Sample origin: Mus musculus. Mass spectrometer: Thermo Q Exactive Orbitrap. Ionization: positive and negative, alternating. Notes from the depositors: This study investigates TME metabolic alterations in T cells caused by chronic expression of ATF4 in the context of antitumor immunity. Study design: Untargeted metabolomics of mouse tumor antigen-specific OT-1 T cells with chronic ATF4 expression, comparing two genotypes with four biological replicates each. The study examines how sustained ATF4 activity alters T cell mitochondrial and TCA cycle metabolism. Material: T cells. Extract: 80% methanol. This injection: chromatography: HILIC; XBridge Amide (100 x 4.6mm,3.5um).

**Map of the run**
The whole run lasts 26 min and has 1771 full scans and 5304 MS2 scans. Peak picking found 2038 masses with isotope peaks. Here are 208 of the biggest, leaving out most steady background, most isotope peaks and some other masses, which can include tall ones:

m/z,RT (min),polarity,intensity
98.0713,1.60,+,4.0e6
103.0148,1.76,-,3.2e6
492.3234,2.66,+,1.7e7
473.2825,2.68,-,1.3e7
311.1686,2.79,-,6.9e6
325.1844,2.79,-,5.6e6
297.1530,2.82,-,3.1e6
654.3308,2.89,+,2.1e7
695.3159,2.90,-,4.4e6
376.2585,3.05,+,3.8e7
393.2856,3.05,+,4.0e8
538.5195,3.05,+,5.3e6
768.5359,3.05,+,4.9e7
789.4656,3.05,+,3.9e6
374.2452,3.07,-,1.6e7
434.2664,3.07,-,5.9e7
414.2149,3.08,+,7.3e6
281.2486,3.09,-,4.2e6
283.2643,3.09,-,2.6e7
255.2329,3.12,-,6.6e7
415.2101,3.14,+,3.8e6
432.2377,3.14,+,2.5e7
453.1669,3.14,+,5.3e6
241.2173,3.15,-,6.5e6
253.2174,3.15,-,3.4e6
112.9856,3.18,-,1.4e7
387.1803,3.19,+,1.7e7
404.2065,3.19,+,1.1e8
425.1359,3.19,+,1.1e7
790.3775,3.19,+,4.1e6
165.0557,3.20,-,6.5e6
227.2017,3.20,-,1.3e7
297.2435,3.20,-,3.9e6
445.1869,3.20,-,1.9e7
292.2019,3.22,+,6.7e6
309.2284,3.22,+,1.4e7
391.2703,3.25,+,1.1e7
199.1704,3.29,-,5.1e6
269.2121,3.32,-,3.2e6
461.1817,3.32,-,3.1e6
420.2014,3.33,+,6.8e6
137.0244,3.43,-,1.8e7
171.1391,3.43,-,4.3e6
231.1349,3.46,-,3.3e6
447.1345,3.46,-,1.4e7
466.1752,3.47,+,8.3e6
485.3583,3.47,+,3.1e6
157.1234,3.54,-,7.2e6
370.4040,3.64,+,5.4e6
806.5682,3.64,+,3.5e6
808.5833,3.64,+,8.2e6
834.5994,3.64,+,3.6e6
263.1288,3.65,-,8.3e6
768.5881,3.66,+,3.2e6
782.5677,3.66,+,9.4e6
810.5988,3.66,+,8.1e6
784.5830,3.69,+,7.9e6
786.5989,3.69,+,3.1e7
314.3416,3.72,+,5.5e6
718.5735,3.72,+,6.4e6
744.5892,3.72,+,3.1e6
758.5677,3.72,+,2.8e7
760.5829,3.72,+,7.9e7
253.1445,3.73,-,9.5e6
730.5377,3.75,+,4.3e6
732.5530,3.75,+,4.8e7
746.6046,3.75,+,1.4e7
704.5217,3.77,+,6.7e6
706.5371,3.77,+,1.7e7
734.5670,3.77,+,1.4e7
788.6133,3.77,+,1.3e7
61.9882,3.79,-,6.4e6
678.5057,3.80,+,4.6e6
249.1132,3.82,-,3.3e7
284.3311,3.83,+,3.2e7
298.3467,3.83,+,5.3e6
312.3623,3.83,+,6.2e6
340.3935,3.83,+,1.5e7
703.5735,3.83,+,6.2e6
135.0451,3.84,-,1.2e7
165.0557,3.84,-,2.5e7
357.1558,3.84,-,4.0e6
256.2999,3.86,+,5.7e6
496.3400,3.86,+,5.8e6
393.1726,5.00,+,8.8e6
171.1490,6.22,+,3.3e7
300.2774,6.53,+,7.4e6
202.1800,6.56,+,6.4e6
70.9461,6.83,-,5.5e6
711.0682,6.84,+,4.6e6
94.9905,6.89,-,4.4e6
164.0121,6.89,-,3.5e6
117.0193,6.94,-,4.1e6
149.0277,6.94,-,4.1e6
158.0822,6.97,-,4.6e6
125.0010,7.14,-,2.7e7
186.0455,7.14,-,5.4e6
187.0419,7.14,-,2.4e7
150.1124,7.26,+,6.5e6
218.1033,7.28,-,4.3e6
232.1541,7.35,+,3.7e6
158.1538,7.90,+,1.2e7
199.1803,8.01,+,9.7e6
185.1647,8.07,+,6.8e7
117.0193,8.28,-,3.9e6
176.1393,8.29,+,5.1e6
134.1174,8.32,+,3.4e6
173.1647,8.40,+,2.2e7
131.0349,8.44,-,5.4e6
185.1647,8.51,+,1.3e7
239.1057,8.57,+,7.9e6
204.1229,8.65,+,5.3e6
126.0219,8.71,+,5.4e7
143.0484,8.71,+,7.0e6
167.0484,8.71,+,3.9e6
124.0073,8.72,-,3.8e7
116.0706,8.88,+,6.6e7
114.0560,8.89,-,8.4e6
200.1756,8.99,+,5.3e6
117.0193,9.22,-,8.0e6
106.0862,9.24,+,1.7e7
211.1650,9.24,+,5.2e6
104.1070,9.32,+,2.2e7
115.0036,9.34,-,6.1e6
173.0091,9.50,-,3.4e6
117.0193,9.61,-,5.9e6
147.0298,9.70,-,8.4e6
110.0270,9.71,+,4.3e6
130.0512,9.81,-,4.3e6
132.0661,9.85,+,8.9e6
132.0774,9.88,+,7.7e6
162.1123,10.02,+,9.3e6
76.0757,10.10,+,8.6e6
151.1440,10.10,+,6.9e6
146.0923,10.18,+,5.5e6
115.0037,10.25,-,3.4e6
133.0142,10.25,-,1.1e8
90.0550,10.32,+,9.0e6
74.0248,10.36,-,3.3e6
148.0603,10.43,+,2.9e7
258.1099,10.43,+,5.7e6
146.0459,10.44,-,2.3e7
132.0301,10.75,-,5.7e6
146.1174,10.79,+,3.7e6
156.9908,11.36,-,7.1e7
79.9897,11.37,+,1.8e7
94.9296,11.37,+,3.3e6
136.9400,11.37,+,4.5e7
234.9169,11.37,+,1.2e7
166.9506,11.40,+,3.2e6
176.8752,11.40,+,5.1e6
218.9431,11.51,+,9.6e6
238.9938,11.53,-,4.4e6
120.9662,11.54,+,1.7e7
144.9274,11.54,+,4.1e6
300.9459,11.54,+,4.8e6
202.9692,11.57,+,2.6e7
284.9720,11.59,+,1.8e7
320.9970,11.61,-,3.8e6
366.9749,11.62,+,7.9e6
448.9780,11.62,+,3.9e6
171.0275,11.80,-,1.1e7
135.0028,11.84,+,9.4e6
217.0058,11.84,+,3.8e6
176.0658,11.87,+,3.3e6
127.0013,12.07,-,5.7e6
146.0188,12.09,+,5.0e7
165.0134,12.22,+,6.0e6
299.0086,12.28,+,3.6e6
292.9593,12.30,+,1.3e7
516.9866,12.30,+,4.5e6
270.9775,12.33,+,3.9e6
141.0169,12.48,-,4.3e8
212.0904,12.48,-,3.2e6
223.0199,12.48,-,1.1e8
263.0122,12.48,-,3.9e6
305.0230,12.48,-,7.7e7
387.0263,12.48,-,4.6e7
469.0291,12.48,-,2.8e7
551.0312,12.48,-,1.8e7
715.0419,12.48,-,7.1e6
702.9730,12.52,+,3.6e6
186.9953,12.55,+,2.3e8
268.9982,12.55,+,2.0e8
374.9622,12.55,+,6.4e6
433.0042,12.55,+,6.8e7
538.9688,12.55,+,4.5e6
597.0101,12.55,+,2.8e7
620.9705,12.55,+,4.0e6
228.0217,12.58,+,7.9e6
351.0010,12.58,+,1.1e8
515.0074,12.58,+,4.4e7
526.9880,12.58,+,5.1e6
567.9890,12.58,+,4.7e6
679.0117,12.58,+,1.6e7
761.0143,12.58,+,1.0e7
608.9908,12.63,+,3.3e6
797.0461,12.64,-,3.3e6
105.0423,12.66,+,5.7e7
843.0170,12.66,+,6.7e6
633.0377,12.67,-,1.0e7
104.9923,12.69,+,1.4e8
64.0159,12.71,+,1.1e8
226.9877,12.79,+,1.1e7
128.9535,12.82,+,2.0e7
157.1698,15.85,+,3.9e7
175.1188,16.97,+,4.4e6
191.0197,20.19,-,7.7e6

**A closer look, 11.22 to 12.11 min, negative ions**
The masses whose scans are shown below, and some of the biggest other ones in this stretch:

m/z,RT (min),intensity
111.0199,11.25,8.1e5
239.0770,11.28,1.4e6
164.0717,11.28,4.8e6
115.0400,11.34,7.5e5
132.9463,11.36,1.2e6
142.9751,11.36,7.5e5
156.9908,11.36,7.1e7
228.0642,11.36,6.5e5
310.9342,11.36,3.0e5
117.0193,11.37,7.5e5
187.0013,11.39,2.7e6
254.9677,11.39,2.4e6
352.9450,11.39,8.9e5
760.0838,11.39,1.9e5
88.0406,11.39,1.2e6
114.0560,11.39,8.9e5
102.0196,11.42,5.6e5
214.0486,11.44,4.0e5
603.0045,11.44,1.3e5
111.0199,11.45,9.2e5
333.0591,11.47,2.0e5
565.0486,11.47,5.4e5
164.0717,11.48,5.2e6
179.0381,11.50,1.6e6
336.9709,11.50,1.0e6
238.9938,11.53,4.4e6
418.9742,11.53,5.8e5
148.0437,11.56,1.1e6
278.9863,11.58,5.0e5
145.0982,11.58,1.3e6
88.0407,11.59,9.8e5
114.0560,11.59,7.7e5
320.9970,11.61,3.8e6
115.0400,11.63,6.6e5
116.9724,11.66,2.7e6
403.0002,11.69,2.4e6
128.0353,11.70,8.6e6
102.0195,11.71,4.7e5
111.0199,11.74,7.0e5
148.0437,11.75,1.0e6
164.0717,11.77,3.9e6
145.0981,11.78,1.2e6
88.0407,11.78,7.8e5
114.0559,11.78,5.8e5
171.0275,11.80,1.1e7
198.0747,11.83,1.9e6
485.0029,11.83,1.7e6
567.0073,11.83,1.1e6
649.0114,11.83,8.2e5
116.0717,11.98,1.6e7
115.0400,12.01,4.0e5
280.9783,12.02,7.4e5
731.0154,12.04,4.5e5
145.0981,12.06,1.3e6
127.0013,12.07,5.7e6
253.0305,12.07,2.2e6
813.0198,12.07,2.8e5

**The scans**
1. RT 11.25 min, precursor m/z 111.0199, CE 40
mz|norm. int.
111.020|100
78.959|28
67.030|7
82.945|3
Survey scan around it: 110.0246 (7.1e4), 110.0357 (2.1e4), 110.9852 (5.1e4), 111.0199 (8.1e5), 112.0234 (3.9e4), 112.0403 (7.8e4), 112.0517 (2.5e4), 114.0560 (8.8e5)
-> Ion formula C4H3N2O2-; adduct and structure open.

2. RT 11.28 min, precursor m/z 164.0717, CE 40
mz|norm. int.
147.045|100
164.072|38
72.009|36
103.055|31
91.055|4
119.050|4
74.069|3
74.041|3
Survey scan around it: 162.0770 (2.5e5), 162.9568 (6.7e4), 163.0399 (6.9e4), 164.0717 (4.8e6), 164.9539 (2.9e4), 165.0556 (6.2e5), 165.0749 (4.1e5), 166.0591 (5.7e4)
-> [M-H]- of C9H11NO2, probably Phenylalanine, NC(Cc1ccccc1)C(=O)O. Likely class: Carboxylic acids and derivatives.
Peak assignments:
- 72.009 C2H2NO2- loss of C7H8
- 91.055 C7H7- (*Cc1ccccc1)
- 103.055 C8H7- loss of CH3NO2
- 147.045 C9H7O2- loss of NH3
- 164.072 C9H10NO2- (precursor)
Structure candidates for C9H11NO2 [M-H]-, most likely first:
- 0.74 Phenylalanine, NC(Cc1ccccc1)C(=O)O
- 0.26 something else

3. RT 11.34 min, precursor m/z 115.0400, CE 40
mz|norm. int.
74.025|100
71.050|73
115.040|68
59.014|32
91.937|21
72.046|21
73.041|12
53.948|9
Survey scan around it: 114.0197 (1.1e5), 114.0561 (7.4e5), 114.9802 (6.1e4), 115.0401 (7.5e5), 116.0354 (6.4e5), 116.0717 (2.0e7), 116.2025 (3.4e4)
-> Likely formula C5H8O3 ([M-H]-, ion C5H7O3-).

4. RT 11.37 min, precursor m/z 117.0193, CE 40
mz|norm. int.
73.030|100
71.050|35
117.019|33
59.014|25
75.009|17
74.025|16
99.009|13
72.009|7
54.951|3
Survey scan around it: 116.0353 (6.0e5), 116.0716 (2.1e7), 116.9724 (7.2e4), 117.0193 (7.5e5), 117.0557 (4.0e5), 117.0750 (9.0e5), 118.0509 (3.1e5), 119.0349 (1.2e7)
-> [M-H]- of C4H6O4; best candidate, uncertain: Succinic acid, O=C(O)CCC(=O)O. The spectrum may be mixed.
Peak assignments:
- 59.014 C2H3O2- loss of C2H2O2
- 73.030 C3H5O2- loss of CO2
- 75.009 C2H3O3- loss of C2H2O
- 99.009 C4H3O3- loss of H2O
- 117.019 C4H5O4- (precursor)
Structure candidates for C4H6O4 [M-H]-, most likely first:
- 0.56 Succinic acid, O=C(O)CCC(=O)O
- 0.44 something else

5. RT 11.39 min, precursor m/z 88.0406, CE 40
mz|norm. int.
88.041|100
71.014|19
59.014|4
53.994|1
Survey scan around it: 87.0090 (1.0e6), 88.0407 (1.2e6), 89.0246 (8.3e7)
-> Likely formula C3H7NO2 ([M-H]-, ion C3H6NO2-).
Peak assignments:
- 59.014 C2H3O2- loss of CH3N
- 71.014 C3H3O2- loss of NH3
- 88.041 C3H6NO2- (precursor)
Structure candidates for C3H7NO2 [M-H]-, most likely first:
- 0.30 Alanine, CC(N)C(=O)O
- 0.03 beta-Alanine, NCCC(=O)O
- 0.67 something else

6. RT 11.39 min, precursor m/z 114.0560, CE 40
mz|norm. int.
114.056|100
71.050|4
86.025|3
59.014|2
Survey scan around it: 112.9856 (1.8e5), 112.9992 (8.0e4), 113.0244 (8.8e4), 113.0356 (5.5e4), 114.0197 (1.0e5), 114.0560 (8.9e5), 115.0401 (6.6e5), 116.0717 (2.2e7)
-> Likely formula C5H9NO2 ([M-H]-, ion C5H8NO2-).
Peak assignments:
- 59.014 C2H3O2- loss of C3H5N
- 71.050 C4H7O- loss of HNCO
- 86.025 C3H4NO2- loss of C2H4
- 114.056 C5H8NO2- (precursor)

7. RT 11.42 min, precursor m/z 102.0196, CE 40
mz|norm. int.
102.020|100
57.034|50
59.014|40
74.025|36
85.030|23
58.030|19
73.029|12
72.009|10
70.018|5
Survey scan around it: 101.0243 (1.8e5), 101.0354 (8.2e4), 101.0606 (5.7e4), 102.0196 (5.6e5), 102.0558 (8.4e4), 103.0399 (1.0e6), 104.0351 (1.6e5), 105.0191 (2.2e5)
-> Ion formula C3H4NO3-; adduct and structure open. Likely class: Carboxylic acids and derivatives.
Peak assignments:
- 58.030 C2H4NO- loss of CO2
- 59.014 C2H3O2- loss of HNCO
- 72.009 C2H2NO2- loss of CH2O
- 74.025 C2H4NO2- loss of CO
- 102.020 C3H4NO3- (precursor)

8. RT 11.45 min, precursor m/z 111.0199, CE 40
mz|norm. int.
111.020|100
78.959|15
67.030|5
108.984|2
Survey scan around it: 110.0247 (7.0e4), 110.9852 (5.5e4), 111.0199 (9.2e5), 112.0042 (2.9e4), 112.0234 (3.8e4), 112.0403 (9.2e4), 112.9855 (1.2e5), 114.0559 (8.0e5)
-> Ion formula C4H3N2O2-; adduct and structure open.

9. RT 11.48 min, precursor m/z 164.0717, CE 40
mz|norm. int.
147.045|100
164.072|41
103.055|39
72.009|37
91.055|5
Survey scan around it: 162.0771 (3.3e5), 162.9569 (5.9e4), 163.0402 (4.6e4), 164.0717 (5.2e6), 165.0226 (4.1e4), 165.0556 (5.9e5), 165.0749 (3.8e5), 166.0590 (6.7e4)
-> [M-H]- of C9H11NO2, probably Phenylalanine, NC(Cc1ccccc1)C(=O)O. Likely class: Carboxylic acids and derivatives.
Peak assignments:
- 72.009 C2H2NO2- loss of C7H8
- 91.055 C7H7- (*Cc1ccccc1)
- 103.055 C8H7- loss of CH3NO2
- 147.045 C9H7O2- loss of NH3
- 164.072 C9H10NO2- (precursor)
Structure candidates for C9H11NO2 [M-H]-, most likely first:
- 0.74 Phenylalanine, NC(Cc1ccccc1)C(=O)O
- 0.26 something else

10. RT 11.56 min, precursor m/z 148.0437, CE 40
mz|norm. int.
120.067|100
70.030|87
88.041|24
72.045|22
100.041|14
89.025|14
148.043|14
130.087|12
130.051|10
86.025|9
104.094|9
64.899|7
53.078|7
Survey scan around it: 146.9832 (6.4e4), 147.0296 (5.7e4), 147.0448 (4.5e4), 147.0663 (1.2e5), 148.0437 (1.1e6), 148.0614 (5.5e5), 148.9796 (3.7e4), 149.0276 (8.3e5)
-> Ion formula C5H10NO2S-; adduct and structure open.
Peak assignments:
- 70.030 C3H4NO- loss of C2H6OS
- 72.045 C3H6NO- loss of C2H4OS
- 86.025 C3H4NO2- loss of C2H6S
- 88.041 C3H6NO2- loss of C2H4S
- 100.041 C4H6NO2- loss of CH4S
- 148.043 C5H10NO2S- (precursor)

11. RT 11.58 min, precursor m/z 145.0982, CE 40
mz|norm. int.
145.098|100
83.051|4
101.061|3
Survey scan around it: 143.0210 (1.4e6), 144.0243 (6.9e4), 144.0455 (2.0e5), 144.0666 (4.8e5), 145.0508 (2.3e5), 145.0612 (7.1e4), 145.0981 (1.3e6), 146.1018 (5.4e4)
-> Likely formula C6H14N2O2 ([M-H]-, ion C6H13N2O2-).
Peak assignments:
- 83.051 C5H7O- loss of CH6N2O
- 101.061 C5H9O2- loss of CH4N2
- 145.098 C6H13N2O2- (precursor)

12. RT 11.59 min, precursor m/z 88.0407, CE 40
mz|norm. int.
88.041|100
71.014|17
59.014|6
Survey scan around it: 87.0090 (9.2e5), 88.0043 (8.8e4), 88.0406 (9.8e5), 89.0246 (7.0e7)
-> [M-H]- of C3H7NO2; a weak lead is Alanine, CC(N)C(=O)O or something close to it. Likely class: Carboxylic acids and derivatives.
Peak assignments:
- 59.014 C2H3O2- loss of CH3N
- 71.014 C3H3O2- loss of NH3
- 88.041 C3H6NO2- (precursor)
Structure candidates for C3H7NO2 [M-H]-, most likely first:
- 0.41 Alanine, CC(N)C(=O)O
- 0.06 beta-Alanine, NCCC(=O)O
- 0.53 something else

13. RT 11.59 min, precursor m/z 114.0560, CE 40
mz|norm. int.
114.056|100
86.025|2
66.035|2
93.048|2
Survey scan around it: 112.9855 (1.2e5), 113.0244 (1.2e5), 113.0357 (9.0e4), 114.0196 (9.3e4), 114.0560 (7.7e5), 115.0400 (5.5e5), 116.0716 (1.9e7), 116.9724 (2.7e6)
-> Likely formula C5H9NO2 ([M-H]-, ion C5H8NO2-).
Peak assignments:
- 66.035 C4H4N- loss of CH4O2
- 86.025 C3H4NO2- loss of C2H4
- 114.056 C5H8NO2- (precursor)

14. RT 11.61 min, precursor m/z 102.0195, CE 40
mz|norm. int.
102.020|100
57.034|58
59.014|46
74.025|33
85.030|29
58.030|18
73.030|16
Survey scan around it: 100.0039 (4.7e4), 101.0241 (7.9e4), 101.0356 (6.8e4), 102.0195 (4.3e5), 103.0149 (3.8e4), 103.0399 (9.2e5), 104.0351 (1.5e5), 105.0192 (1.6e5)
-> Ion formula C3H4NO3-; adduct and structure open.

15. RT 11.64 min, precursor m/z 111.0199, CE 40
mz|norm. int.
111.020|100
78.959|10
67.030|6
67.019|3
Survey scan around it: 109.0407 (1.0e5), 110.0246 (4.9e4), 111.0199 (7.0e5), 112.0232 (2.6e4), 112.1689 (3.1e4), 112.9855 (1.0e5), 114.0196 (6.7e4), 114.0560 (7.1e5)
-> Ion formula C4H3N2O2-; adduct and structure open.

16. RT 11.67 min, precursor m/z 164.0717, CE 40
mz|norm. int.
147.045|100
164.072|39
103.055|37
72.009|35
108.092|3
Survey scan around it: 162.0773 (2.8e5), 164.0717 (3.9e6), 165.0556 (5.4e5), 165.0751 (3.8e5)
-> [M-H]- of C9H11NO2, probably Phenylalanine, NC(Cc1ccccc1)C(=O)O.
Peak assignments:
- 72.009 C2H2NO2- loss of C7H8
- 103.055 C8H7- loss of CH3NO2
- 147.045 C9H7O2- loss of NH3
- 164.072 C9H10NO2- (precursor)
Structure candidates for C9H11NO2 [M-H]-, most likely first:
- 0.74 Phenylalanine, NC(Cc1ccccc1)C(=O)O
- 0.26 something else

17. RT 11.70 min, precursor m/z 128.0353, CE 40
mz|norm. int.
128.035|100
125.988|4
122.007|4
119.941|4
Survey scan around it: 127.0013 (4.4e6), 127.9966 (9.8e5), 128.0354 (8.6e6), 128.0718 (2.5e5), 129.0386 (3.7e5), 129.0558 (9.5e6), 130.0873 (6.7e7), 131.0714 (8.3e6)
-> Ion formula probably C5H6NO3-.

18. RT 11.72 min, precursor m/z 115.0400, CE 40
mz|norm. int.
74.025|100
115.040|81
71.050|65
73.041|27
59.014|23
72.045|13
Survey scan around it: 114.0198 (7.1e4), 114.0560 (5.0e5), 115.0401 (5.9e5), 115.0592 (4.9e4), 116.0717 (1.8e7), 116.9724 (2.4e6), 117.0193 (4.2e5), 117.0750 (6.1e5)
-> Likely formula C5H8O3 ([M-H]-, ion C5H7O3-).

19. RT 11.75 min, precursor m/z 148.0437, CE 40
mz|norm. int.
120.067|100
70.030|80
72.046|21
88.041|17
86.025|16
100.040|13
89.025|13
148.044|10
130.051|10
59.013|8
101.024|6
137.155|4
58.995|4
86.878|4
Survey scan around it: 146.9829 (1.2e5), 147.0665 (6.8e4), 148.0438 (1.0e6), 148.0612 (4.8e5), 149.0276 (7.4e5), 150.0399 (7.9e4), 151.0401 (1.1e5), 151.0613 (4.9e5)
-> Ion formula C5H10NO2S-; adduct and structure open.
Peak assignments:
- 59.013 C2H3O2- loss of C3H7NS
- 70.030 C3H4NO- loss of C2H6OS
- 72.046 C3H6NO- loss of C2H4OS
- 86.025 C3H4NO2- loss of C2H6S
- 88.041 C3H6NO2- loss of C2H4S
- 100.040 C4H6NO2- loss of CH4S
- 148.044 C5H10NO2S- (precursor)

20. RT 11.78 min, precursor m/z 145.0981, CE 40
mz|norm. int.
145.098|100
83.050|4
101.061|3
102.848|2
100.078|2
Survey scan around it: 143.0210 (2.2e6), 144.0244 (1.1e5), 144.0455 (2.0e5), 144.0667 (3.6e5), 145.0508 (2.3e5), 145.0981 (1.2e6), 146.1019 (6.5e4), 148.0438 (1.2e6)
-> Likely formula C6H14N2O2 ([M-H]-, ion C6H13N2O2-).
Peak assignments:
- 83.050 C5H7O- loss of CH6N2O
- 100.078 C5H10NO- loss of CH3NO
- 101.061 C5H9O2- loss of CH4N2
- 145.098 C6H13N2O2- (precursor)

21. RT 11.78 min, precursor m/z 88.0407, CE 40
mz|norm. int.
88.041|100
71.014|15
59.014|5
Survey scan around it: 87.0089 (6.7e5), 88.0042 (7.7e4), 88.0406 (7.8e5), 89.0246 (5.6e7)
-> [M-H]- of C3H7NO2; a weak lead is Alanine, CC(N)C(=O)O or something close to it. Likely class: Carboxylic acids and derivatives.
Peak assignments:
- 59.014 C2H3O2- loss of CH3N
- 71.014 C3H3O2- loss of NH3
- 88.041 C3H6NO2- (precursor)
Structure candidates for C3H7NO2 [M-H]-, most likely first:
- 0.41 Alanine, CC(N)C(=O)O
- 0.06 beta-Alanine, NCCC(=O)O
- 0.53 something else

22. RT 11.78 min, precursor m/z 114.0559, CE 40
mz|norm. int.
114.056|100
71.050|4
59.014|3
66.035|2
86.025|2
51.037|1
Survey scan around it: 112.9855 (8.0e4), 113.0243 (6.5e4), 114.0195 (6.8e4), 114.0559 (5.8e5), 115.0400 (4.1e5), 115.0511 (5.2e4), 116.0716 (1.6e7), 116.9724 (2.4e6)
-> Likely formula C5H9NO2 ([M-H]-, ion C5H8NO2-).
Peak assignments:
- 59.014 C2H3O2- loss of C3H5N
- 66.035 C4H4N- loss of CH4O2
- 71.050 C4H7O- loss of HNCO
- 86.025 C3H4NO2- loss of C2H4
- 114.056 C5H8NO2- (precursor)

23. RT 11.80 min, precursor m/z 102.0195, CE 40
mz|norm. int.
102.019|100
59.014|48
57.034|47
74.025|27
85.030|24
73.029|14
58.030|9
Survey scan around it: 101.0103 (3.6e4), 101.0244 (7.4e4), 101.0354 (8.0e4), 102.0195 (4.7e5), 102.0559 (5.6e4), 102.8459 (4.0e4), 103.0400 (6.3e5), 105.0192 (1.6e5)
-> [M-H]- of C3H5NO3; best candidate, uncertain: N-formylglycine, O=CNCC(=O)O.

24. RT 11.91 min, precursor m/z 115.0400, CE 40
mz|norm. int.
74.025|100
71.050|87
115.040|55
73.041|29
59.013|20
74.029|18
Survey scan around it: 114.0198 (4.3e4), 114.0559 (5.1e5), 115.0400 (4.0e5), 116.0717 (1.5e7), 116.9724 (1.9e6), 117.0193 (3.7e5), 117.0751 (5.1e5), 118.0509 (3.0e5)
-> Likely formula C5H8O3 ([M-H]-, ion C5H7O3-).

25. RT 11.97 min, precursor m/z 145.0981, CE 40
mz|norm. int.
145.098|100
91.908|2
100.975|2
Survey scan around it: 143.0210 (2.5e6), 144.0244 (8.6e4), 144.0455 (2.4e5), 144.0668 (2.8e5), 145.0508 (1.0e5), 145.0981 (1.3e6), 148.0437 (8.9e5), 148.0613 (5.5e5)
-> Ion formula C6H13N2O2-; adduct and structure open. This scan alone may not settle the call.

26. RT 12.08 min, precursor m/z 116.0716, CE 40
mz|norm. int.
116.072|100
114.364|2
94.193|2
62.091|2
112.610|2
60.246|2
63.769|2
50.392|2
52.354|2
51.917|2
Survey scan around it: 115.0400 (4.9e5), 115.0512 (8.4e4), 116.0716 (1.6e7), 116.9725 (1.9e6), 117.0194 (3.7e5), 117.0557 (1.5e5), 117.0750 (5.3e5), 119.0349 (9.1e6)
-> Ion formula C5H10NO2-; adduct and structure open. This scan alone may not settle the call.

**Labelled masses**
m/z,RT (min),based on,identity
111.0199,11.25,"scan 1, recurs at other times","probably C4H3N2O2- (perhaps background, or a peak's tail)"
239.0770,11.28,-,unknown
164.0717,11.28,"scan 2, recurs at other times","likely Phenylalanine, C9H11NO2 [M-H]- (perhaps background, or a peak's tail)"
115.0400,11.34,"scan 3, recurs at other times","probably C5H8O3 [M-H]- (perhaps background, or a peak's tail)"
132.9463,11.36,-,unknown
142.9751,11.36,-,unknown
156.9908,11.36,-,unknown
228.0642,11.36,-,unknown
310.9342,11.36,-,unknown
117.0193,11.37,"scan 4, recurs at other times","tentatively Succinic acid, C4H6O4 [M-H]- (the spectrum may be mixed) (perhaps background, or a peak's tail)"
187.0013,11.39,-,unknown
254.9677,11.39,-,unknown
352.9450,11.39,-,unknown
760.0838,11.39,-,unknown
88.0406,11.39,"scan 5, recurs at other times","probably C3H7NO2 [M-H]- (perhaps background, or a peak's tail)"
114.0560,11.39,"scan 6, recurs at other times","probably C5H9NO2 [M-H]- (perhaps background, or a peak's tail)"
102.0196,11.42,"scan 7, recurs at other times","C3H4NO3- (perhaps background, or a peak's tail)"
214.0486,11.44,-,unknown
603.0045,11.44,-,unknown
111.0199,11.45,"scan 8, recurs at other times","probably C4H3N2O2- (perhaps background, or a peak's tail)"
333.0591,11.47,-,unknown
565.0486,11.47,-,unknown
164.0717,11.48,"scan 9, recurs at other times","likely Phenylalanine, C9H11NO2 [M-H]- (perhaps background, or a peak's tail)"
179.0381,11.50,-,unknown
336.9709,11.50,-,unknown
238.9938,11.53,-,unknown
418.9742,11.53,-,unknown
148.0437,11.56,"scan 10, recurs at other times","C5H10NO2S- (perhaps background, or a peak's tail)"
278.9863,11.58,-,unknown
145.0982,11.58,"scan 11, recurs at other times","probably C6H14N2O2 [M-H]- (perhaps background, or a peak's tail)"
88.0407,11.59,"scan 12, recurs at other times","tentatively Alanine or an isomer, C3H7NO2 [M-H]- (perhaps background, or a peak's tail)"
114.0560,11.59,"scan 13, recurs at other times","probably C5H9NO2 [M-H]- (perhaps background, or a peak's tail)"
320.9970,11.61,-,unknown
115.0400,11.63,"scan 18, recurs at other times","probably C5H8O3 [M-H]- (perhaps background, or a peak's tail)"
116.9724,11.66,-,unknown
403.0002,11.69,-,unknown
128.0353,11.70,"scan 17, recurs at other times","tentatively C5H6NO3- (perhaps background, or a peak's tail)"
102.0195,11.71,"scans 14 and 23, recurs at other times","tentatively N-formylglycine, C3H5NO3 [M-H]- (perhaps background, or a peak's tail)"
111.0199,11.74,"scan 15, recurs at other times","probably C4H3N2O2- (perhaps background, or a peak's tail)"
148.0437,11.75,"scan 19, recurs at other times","C5H10NO2S- (perhaps background, or a peak's tail)"
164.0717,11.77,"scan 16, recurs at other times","likely Phenylalanine, C9H11NO2 [M-H]- (perhaps background, or a peak's tail)"
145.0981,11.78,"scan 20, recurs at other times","probably C6H14N2O2 [M-H]- (perhaps background, or a peak's tail)"
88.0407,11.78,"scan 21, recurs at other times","tentatively Alanine or an isomer, C3H7NO2 [M-H]- (perhaps background, or a peak's tail)"
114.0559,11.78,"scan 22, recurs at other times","probably C5H9NO2 [M-H]- (perhaps background, or a peak's tail)"
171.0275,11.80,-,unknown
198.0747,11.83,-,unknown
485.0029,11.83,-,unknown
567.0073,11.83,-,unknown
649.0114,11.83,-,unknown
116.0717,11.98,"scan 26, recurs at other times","probably C5H10NO2- (perhaps background, or a peak's tail)"
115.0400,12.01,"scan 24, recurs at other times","probably C5H8O3 [M-H]- (perhaps background, or a peak's tail)"
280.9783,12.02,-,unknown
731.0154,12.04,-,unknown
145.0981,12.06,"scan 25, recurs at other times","probably C6H13N2O2- (perhaps background, or a peak's tail)"
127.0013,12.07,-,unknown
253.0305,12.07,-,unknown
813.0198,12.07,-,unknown